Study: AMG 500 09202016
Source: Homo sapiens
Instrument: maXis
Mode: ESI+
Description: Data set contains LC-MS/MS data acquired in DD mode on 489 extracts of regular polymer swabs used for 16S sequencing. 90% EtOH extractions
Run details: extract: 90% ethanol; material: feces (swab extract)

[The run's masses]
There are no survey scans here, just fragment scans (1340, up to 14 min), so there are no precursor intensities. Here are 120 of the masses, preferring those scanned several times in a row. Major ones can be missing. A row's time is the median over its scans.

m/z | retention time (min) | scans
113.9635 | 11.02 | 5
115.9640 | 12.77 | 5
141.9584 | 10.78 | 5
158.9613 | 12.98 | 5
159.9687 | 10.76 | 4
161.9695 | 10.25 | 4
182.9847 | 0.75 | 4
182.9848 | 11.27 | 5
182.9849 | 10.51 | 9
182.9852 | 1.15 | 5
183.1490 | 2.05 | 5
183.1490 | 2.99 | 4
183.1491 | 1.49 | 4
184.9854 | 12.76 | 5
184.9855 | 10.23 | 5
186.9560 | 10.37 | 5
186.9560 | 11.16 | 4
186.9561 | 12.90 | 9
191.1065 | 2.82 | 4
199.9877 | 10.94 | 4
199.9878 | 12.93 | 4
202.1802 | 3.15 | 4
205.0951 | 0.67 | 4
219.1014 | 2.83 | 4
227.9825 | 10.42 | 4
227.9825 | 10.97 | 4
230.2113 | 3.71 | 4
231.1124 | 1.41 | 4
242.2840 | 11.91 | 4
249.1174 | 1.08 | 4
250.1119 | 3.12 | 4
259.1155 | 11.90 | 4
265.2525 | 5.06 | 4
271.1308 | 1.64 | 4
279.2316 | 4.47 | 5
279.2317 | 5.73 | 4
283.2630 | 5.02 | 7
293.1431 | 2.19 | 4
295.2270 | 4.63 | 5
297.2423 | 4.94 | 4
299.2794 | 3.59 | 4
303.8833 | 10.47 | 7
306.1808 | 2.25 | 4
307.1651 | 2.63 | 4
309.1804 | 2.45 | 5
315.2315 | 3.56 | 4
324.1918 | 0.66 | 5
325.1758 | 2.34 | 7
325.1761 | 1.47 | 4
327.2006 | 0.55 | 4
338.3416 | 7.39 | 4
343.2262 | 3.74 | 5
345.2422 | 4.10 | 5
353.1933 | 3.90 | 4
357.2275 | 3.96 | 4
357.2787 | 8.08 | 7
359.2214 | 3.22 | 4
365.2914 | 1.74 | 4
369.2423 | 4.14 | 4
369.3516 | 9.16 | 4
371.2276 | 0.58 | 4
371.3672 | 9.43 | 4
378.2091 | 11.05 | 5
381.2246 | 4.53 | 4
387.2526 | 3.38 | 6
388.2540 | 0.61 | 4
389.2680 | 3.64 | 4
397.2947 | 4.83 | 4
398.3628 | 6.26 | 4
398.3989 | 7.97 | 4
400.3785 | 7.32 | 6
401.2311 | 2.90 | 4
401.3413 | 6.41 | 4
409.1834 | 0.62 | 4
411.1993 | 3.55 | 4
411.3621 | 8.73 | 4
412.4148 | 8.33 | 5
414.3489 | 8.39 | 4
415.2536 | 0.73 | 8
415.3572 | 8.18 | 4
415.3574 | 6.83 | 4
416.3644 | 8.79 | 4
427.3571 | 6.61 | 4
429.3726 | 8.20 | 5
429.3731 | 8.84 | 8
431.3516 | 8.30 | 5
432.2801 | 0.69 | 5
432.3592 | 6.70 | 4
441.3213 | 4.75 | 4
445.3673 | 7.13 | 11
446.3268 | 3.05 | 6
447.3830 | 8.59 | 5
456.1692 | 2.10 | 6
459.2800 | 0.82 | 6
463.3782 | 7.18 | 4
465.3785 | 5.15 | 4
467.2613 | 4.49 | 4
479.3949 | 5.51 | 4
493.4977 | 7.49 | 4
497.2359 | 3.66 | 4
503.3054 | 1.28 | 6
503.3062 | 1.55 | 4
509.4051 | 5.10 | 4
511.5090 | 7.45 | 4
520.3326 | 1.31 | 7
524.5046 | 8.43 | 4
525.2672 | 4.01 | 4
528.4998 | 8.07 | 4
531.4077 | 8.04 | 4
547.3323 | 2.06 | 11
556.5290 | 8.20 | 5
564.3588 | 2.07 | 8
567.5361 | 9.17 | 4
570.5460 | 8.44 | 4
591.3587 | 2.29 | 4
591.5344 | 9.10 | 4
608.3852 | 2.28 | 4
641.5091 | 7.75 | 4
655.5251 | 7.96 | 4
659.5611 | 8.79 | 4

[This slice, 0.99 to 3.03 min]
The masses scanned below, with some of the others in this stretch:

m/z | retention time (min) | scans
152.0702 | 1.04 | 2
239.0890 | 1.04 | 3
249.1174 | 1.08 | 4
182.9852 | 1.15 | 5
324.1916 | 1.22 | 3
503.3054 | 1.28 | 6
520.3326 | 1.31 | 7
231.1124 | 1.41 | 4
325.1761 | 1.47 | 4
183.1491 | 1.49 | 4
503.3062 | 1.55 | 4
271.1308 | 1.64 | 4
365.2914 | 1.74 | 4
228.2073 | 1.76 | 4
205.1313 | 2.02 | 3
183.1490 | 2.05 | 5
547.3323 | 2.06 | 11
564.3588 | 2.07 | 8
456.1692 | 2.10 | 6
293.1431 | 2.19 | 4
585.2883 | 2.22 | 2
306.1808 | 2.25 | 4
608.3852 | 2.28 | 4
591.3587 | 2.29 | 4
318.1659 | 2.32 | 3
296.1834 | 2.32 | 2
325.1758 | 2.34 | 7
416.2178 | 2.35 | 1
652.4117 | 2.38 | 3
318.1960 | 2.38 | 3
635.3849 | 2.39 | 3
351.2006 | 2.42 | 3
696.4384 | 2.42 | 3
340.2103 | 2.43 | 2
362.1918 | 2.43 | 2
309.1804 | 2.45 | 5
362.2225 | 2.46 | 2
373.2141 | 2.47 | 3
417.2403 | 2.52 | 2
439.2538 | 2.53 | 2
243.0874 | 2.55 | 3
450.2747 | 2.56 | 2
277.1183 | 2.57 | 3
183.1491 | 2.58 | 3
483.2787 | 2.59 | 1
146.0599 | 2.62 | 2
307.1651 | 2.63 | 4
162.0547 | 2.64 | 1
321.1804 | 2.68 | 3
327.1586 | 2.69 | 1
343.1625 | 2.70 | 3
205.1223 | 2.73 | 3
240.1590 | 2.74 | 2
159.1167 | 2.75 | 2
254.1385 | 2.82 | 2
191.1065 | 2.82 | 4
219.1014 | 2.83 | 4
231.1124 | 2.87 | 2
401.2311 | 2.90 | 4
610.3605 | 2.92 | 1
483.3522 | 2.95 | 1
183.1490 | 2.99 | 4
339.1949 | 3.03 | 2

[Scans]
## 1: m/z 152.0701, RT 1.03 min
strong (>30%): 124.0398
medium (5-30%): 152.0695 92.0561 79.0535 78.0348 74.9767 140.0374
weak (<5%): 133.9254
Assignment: Peaks explained: 124.0398 C6H6NO2+, 79.0535 C6H7+. Ion C8H10NO2+, likely [M+H]+ of C8H9NO2; structure open. Estimated probability 0.91.
Structure candidates for C8H9NO2 [M+H]+, most likely first:
  ethyl 3-cyano-2-methylidenebut-3-enoate, C=C(C#N)C(=C)C(=O)OCC (0.08)
  ethyl pyridine-4-carboxylate, CCOC(=O)c1ccncc1 (0.05)
  none of these (0.87)

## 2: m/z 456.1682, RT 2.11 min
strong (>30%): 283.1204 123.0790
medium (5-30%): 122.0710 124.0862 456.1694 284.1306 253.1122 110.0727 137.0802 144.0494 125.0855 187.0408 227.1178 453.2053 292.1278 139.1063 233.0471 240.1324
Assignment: Fragments with one fitting formula: 124.0862 C6H10N3+, 122.0710 C6H8N3+.

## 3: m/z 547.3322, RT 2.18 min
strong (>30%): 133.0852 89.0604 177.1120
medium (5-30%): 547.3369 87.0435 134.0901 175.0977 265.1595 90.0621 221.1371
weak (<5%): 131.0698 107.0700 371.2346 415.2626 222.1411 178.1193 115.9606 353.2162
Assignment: Assigned ions: 177.1120 C8H17O4+, 133.0852 C6H13O3+, 89.0604 C4H9O2+, 87.0435 C4H7O2+. Tentatively dodecaethylene glycol, OCCOCCOCCOCCOCCOCCOCCOCCOCCOCCOCCOCCO (C24H50O13, [M+H]+). Estimated probability 0.70. Likely class: Organooxygen compounds.
Structure candidates for C24H50O13 [M+H]+, most likely first:
  dodecaethylene glycol, OCCOCCOCCOCCOCCOCCOCCOCCOCCOCCOCCOCCO (0.70)
  none of these (0.30)

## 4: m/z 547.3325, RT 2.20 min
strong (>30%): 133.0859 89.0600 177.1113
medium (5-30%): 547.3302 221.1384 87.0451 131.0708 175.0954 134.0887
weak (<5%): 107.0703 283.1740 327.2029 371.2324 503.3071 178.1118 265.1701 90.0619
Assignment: Assigned product ions: 221.1384 C10H21O5+, 177.1113 C8H17O4+, 175.0954 C8H15O4+, 133.0859 C6H13O3+, 131.0708 C6H11O3+, 89.0600 C4H9O2+. Likely dodecaethylene glycol, OCCOCCOCCOCCOCCOCCOCCOCCOCCOCCOCCOCCO (C24H50O13, [M+H]+). Estimated probability 0.70. Likely class: Organooxygen compounds.
Structure candidates for C24H50O13 [M+H]+, most likely first:
  dodecaethylene glycol, OCCOCCOCCOCCOCCOCCOCCOCCOCCOCCOCCOCCO (0.70)
  none of these (0.30)

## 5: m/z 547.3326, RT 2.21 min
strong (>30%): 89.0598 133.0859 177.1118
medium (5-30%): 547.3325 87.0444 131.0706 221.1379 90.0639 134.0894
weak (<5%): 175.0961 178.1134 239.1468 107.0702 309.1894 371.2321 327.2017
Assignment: Peaks explained: 177.1118 C8H17O4+, 133.0859 C6H13O3+, 89.0598 C4H9O2+, 87.0444 C4H7O2+. Likely dodecaethylene glycol, OCCOCCOCCOCCOCCOCCOCCOCCOCCOCCOCCOCCO (C24H50O13, [M+H]+). Estimated probability 0.71. Likely class: Organooxygen compounds.
Structure candidates for C24H50O13 [M+H]+, most likely first:
  dodecaethylene glycol, OCCOCCOCCOCCOCCOCCOCCOCCOCCOCCOCCOCCO (0.71)
  none of these (0.29)

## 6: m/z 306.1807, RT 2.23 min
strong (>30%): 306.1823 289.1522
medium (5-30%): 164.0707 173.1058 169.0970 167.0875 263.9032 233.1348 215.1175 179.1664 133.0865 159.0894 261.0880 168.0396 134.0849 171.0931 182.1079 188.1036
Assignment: Losses from the precursor: C3H9NO2 to 215.1175. Fragments with one fitting formula: 169.0970 C8H13N2O2+, 168.0396 C6H6N3O3+.

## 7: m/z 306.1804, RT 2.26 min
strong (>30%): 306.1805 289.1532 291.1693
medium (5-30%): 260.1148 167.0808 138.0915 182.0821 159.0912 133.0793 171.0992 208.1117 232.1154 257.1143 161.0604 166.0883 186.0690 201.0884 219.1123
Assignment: Losses from the precursor: NH3 to 289.1532. Formula candidates: C16H24N3O3+, score 0.91. Top candidate: [M+H]+ of C16H23N3O3. If C16H24N3O3+: fragment formulas: 289.1532 C16H21N2O3+, 167.0808 C8H11N2O2+, 159.0912 C10H11N2+, 138.0915 C8H12NO+.

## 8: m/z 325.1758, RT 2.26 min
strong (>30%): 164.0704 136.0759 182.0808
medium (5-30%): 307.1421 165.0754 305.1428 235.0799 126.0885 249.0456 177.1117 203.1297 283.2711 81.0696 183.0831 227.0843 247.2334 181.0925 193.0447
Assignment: Assigned ions: 182.0808 C9H12NO3+, 177.1117 C8H17O4+, 164.0704 C9H10NO2+, 136.0759 C8H10NO+. Tentative composition C16H25N2O5+. Estimated probability 0.60.

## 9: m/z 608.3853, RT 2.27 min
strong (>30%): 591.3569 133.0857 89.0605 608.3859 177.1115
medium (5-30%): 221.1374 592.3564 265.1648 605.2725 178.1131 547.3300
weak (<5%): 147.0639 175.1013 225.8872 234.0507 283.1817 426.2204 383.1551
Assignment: Likely HO-PEG13-OH, OCCOCCOCCOCCOCCOCCOCCOCCOCCOCCOCCOCCOCCO or a close isomer (C26H54O14, [M+NH4]+). This scan alone may not settle the call. Estimated probability 0.76.
Structure candidates for C26H54O14 [M+NH4]+, most likely first:
  HO-PEG13-OH, OCCOCCOCCOCCOCCOCCOCCOCCOCCOCCOCCOCCOCCO (0.45)
  none of these (0.55)

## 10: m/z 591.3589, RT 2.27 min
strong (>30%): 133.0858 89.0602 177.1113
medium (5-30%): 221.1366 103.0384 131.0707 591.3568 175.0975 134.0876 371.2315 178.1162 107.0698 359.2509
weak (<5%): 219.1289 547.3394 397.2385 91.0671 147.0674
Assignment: Elutes with scan 9, and the two masses fit one molecule, C26H54O14, as [M+NH4]+ there and [M+H]+ here. Assigned ions: 177.1113 C8H17O4+, 133.0858 C6H13O3+, 103.0384 C4H7O3+, 89.0602 C4H9O2+. Likely HO-PEG13-OH, OCCOCCOCCOCCOCCOCCOCCOCCOCCOCCOCCOCCOCCO (C26H54O14, [M+H]+). Estimated probability 0.89. Likely class: Organooxygen compounds.
Structure candidates for C26H54O14 [M+H]+, most likely first:
  HO-PEG13-OH, OCCOCCOCCOCCOCCOCCOCCOCCOCCOCCOCCOCCOCCO (0.89)
  none of these (0.11)

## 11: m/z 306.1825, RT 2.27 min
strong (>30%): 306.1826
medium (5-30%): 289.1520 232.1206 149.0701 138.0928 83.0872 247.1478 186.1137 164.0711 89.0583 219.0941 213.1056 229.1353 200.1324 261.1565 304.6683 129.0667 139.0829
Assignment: Unassigned.

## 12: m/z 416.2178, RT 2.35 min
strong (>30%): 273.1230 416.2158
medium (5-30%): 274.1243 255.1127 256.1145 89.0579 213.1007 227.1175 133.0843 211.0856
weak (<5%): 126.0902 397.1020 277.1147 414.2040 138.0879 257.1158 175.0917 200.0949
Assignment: Tentative composition C22H30N3O5+. Estimated probability 0.62.

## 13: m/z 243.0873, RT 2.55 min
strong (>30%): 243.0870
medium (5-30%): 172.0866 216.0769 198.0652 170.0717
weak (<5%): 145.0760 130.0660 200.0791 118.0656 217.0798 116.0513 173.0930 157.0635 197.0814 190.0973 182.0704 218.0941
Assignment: Fragments: 216.0769 C11H10N3O2+, 198.0652 C11H8N3O+, 172.0866 C10H10N3+, 170.0717 C10H8N3+. C12H10N4O2, seen as [M+H]+. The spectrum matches lumichrome, O=c1[nH]c(=O)[nH]c2nc3cc(C)c(C)cc3nc12 (MSI level 2). Belongs to Organoheterocyclic compounds > Pteridines and derivatives.

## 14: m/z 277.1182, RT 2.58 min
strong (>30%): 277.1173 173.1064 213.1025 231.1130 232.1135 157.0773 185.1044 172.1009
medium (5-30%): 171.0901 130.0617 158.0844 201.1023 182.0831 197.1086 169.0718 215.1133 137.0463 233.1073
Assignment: Losses from the precursor: CH2O2 to 231.1130, CH2O2 + H2O to 213.1025. Ion C14H17N2O4+, likely [M+H]+ of C14H16N2O4; structure open. Estimated probability 0.83.

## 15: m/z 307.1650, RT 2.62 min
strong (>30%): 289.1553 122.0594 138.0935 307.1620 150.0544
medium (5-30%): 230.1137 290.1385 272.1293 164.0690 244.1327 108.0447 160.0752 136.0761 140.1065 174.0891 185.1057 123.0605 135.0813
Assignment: Assigned ions: 290.1385 C16H20NO4+, 289.1553 C16H21N2O3+, 244.1327 C15H18NO2+, 150.0544 C8H8NO2+, 122.0594 C7H8NO+, 108.0447 C6H6NO+. Ion formula C16H23N2O4+; adduct and structure open. Estimated probability 0.98.

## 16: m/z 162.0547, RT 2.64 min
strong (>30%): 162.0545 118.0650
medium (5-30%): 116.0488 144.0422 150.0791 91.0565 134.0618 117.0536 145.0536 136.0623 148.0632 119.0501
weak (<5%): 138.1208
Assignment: Ion formula C9H8NO2+; adduct and structure open. May be an in-source fragment. Estimated probability 0.96.

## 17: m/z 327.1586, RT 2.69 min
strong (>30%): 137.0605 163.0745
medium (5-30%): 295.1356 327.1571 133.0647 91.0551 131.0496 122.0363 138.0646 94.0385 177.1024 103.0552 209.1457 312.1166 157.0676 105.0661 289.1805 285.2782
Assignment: Assigned ions: 163.0745 C10H11O2+, 137.0605 C8H9O2+, 133.0647 C9H9O+, 131.0496 C9H7O+, 91.0551 C7H7+. Ion formula C20H23O4+; adduct and structure open. Estimated probability 1.00.
Structure candidates for C20H26O6 [M+H-2H2O]+, most likely first:
  Secoisolariciresinol, COc1cc(CC(CO)C(CO)Cc2ccc(O)c(OC)c2)ccc1O (0.26)
  none of these (0.74)

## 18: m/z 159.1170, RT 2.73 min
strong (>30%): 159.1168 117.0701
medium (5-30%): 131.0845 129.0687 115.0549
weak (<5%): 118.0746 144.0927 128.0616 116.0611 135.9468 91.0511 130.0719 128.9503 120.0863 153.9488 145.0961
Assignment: Ion formula C12H15+; adduct and structure open. May be an in-source fragment. Estimated probability 0.97.

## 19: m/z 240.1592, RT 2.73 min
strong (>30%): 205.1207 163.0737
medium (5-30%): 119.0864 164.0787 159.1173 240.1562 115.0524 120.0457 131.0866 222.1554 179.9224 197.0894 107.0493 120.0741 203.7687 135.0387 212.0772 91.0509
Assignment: Tentative composition C13H22NO3+. This scan alone may not settle the call.

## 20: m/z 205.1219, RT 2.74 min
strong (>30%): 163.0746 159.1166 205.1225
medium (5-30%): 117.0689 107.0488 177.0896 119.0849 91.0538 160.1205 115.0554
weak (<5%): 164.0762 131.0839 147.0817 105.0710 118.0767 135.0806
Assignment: Peaks explained: 163.0746 C10H11O2+, 159.1166 C12H15+. C13H18O3, seen as [M+H-H2O]+; assigned to 2-Hydroxyibuprofen, CC(C(=O)O)c1ccc(CC(C)(C)O)cc1. Estimated probability 0.93. Likely class: Phenylpropanoic acids.
Structure candidates for C13H18O3 [M+H-H2O]+, most likely first:
  2-Hydroxyibuprofen, CC(C(=O)O)c1ccc(CC(C)(C)O)cc1 (0.93)
  1-Hydroxyibuprofen, CC(C(=O)O)c1ccc(C(O)C(C)C)cc1 (0.03)
  none of these (0.04)

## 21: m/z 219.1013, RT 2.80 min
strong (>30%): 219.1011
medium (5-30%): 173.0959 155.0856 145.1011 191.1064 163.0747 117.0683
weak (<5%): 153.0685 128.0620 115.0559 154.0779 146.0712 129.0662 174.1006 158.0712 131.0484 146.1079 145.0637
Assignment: Fragment formulas: 191.1064 C12H15O2+, 173.0959 C12H13O+, 155.0856 C12H11+, 145.1011 C11H13+. Ion formula C13H15O3+; adduct and structure open. Estimated probability 1.00. Likely class: Phenylpropanoic acids.

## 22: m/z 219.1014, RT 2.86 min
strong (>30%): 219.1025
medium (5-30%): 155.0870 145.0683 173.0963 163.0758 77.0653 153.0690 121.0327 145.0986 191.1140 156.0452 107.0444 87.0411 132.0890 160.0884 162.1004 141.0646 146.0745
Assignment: Losses from the precursor: CH2O2 to 173.0963. Assigned ions: 173.0963 C12H13O+, 163.0758 C10H11O2+, 153.0690 C12H9+. Tentative composition C13H15O3+.

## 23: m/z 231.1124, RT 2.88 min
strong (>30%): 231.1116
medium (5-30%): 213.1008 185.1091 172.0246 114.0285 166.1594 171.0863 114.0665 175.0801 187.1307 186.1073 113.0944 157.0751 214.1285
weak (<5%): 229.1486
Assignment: Losses from the precursor: H2O to 213.1008. Tentative composition C13H15N2O2+.

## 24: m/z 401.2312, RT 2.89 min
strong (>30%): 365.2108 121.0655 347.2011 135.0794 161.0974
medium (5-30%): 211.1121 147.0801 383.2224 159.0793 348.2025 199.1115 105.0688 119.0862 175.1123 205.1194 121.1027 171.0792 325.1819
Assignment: Losses from the precursor: 2 H2O to 365.2108. Ion C24H33O5+, likely [M+H]+ of C24H32O5; structure open. This scan alone may not settle the call. Estimated probability 0.77.
Structure candidates for C24H32O5 [M+H]+, most likely first:
  deprodone propionate, CCC(=O)OC1(C(C)=O)CCC2C3CCC4=CC(=O)C=CC4(C)C3C(O)CC21C (0.07)
  C=C(COC(C)=O)C1(O)CCC2C3CCC4=CC(=O)C=CC4(C)C3C(O)CC21C (0.05)
  none of these (0.88)

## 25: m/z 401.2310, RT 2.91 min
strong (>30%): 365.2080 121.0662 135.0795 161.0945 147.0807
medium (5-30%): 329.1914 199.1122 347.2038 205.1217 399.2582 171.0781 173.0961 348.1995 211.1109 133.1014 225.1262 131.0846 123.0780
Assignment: Tentative composition C24H33O5+. This scan alone may not settle the call.

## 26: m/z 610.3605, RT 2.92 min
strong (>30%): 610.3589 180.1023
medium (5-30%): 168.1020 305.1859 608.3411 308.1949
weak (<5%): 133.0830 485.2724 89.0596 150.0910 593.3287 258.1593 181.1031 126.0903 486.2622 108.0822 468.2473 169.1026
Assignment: Fragments with one fitting formula: 168.1020 C9H14NO2+, 150.0910 C9H12NO+, 89.0596 C4H9O2+.

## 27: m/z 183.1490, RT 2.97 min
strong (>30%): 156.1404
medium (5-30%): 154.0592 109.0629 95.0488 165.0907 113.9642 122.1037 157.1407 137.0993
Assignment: Ion formula C10H19N2O+; adduct and structure open. This scan alone may not settle the call.

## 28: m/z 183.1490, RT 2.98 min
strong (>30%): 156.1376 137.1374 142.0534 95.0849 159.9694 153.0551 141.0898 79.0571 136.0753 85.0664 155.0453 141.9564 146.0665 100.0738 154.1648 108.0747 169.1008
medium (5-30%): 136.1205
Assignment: Losses from the precursor: HCN to 156.1376. Assigned product ions: 156.1376 C9H18NO+, 95.0849 C7H11+. Tentative composition C10H19N2O+.

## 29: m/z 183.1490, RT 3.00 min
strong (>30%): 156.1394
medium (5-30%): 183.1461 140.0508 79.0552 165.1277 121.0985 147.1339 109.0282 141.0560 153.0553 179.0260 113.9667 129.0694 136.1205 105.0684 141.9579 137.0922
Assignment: Ion formula C10H19N2O+; adduct and structure open. This scan alone may not settle the call.

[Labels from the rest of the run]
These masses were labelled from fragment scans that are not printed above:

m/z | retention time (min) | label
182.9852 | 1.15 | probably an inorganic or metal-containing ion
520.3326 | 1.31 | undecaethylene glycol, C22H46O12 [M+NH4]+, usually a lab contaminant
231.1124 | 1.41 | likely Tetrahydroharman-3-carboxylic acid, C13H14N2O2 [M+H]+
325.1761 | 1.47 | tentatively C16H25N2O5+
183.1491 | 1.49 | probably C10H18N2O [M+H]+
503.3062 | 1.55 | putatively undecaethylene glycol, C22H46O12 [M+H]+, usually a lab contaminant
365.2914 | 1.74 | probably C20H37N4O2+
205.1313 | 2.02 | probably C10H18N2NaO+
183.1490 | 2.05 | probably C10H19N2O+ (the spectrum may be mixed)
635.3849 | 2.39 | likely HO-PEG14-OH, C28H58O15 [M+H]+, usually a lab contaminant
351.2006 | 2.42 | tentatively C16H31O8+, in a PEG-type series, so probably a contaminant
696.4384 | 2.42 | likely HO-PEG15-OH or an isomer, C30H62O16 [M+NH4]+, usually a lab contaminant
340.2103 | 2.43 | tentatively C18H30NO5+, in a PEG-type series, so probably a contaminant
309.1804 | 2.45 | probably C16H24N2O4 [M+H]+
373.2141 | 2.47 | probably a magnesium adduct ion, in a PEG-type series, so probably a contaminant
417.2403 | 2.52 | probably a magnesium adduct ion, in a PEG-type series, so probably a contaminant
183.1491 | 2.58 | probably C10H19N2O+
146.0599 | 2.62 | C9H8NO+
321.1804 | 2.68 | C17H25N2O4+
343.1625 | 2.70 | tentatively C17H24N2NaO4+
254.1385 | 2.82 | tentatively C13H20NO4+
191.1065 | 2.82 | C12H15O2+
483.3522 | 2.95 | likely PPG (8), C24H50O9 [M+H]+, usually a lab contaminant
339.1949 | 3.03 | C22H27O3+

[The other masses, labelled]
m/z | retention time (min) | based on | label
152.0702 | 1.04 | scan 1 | probably C8H9NO2 [M+H]+
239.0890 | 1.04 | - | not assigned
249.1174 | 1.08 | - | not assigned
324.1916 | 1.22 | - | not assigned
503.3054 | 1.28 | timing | probably [M+H]+ of the molecule that gives 520.3326 (undecaethylene glycol), usually a lab contaminant
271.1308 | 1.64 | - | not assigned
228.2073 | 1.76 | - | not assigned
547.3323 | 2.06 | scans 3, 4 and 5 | likely dodecaethylene glycol, C24H50O13 [M+H]+, usually a lab contaminant
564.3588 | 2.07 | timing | probably [M+NH4]+ of the molecule that gives 547.3323 (likely dodecaethylene glycol), usually a lab contaminant
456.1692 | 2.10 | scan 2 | not assigned
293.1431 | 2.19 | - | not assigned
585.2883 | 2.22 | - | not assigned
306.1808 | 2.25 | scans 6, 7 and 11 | not assigned
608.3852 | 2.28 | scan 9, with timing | probably [M+NH4]+ of the molecule that gives 591.3587 (likely HO-PEG13-OH), usually a lab contaminant
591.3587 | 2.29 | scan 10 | likely HO-PEG13-OH, C26H54O14 [M+H]+, usually a lab contaminant
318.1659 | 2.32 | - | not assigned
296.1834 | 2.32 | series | probably an ethoxylated polymer, in a series 44.026 Da apart in neutral mass
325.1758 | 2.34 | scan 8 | tentatively C16H25N2O5+
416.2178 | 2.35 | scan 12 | tentatively C22H30N3O5+
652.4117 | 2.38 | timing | probably [M+NH4]+ of the molecule that gives 635.3849 (likely HO-PEG14-OH), usually a lab contaminant
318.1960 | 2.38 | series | probably an ethoxylated polymer, in a series 44.026 Da apart in neutral mass
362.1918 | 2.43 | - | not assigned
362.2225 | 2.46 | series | probably an ethoxylated polymer, in a series 44.026 Da apart in neutral mass
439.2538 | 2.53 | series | probably an ethoxylated polymer, in a series 44.026 Da apart in neutral mass
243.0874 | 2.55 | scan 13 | putatively lumichrome, C12H10N4O2 [M+H]+
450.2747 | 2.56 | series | probably an ethoxylated polymer, in a series 44.026 Da apart in neutral mass
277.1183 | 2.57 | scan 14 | probably C14H16N2O4 [M+H]+
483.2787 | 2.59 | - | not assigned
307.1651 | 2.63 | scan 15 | C16H23N2O4+
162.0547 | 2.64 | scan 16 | probably C9H8NO2+
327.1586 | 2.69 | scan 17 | C20H23O4+
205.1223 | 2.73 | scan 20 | 2-Hydroxyibuprofen, C13H18O3 [M+H-H2O]+
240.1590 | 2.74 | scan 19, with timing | probably [M+NH4]+ of the molecule that gives 205.1223 (2-Hydroxyibuprofen)
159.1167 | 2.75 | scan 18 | probably C12H15+
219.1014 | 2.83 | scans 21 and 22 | C13H15O3+
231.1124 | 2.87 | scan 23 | tentatively C13H15N2O2+
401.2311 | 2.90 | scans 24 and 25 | probably C24H32O5 [M+H]+
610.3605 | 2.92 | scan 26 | not assigned
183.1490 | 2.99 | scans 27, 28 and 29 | probably C10H19N2O+

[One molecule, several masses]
- At 1.31 min, 2 masses probably come from one molecule, undecaethylene glycol (C22H46O12), usually a lab contaminant: 520.3326 [M+NH4]+ and 503.3054 [M+H]+.
- At 2.06 min, 2 masses probably come from one molecule, likely dodecaethylene glycol (C24H50O13), usually a lab contaminant: 547.3323 [M+H]+ and 564.3588 [M+NH4]+.
- At 2.29 min, 2 masses probably come from one molecule, likely HO-PEG13-OH (C26H54O14), usually a lab contaminant: 591.3587 [M+H]+ and 608.3852 [M+NH4]+.
- At 2.39 min, 2 masses probably come from one molecule, likely HO-PEG14-OH (C28H58O15), usually a lab contaminant: 635.3849 [M+H]+ and 652.4117 [M+NH4]+.
- At 2.73 min, 2 masses probably come from one molecule, 2-Hydroxyibuprofen (C13H18O3): 205.1223 [M+H-H2O]+ and 240.1590 [M+NH4]+.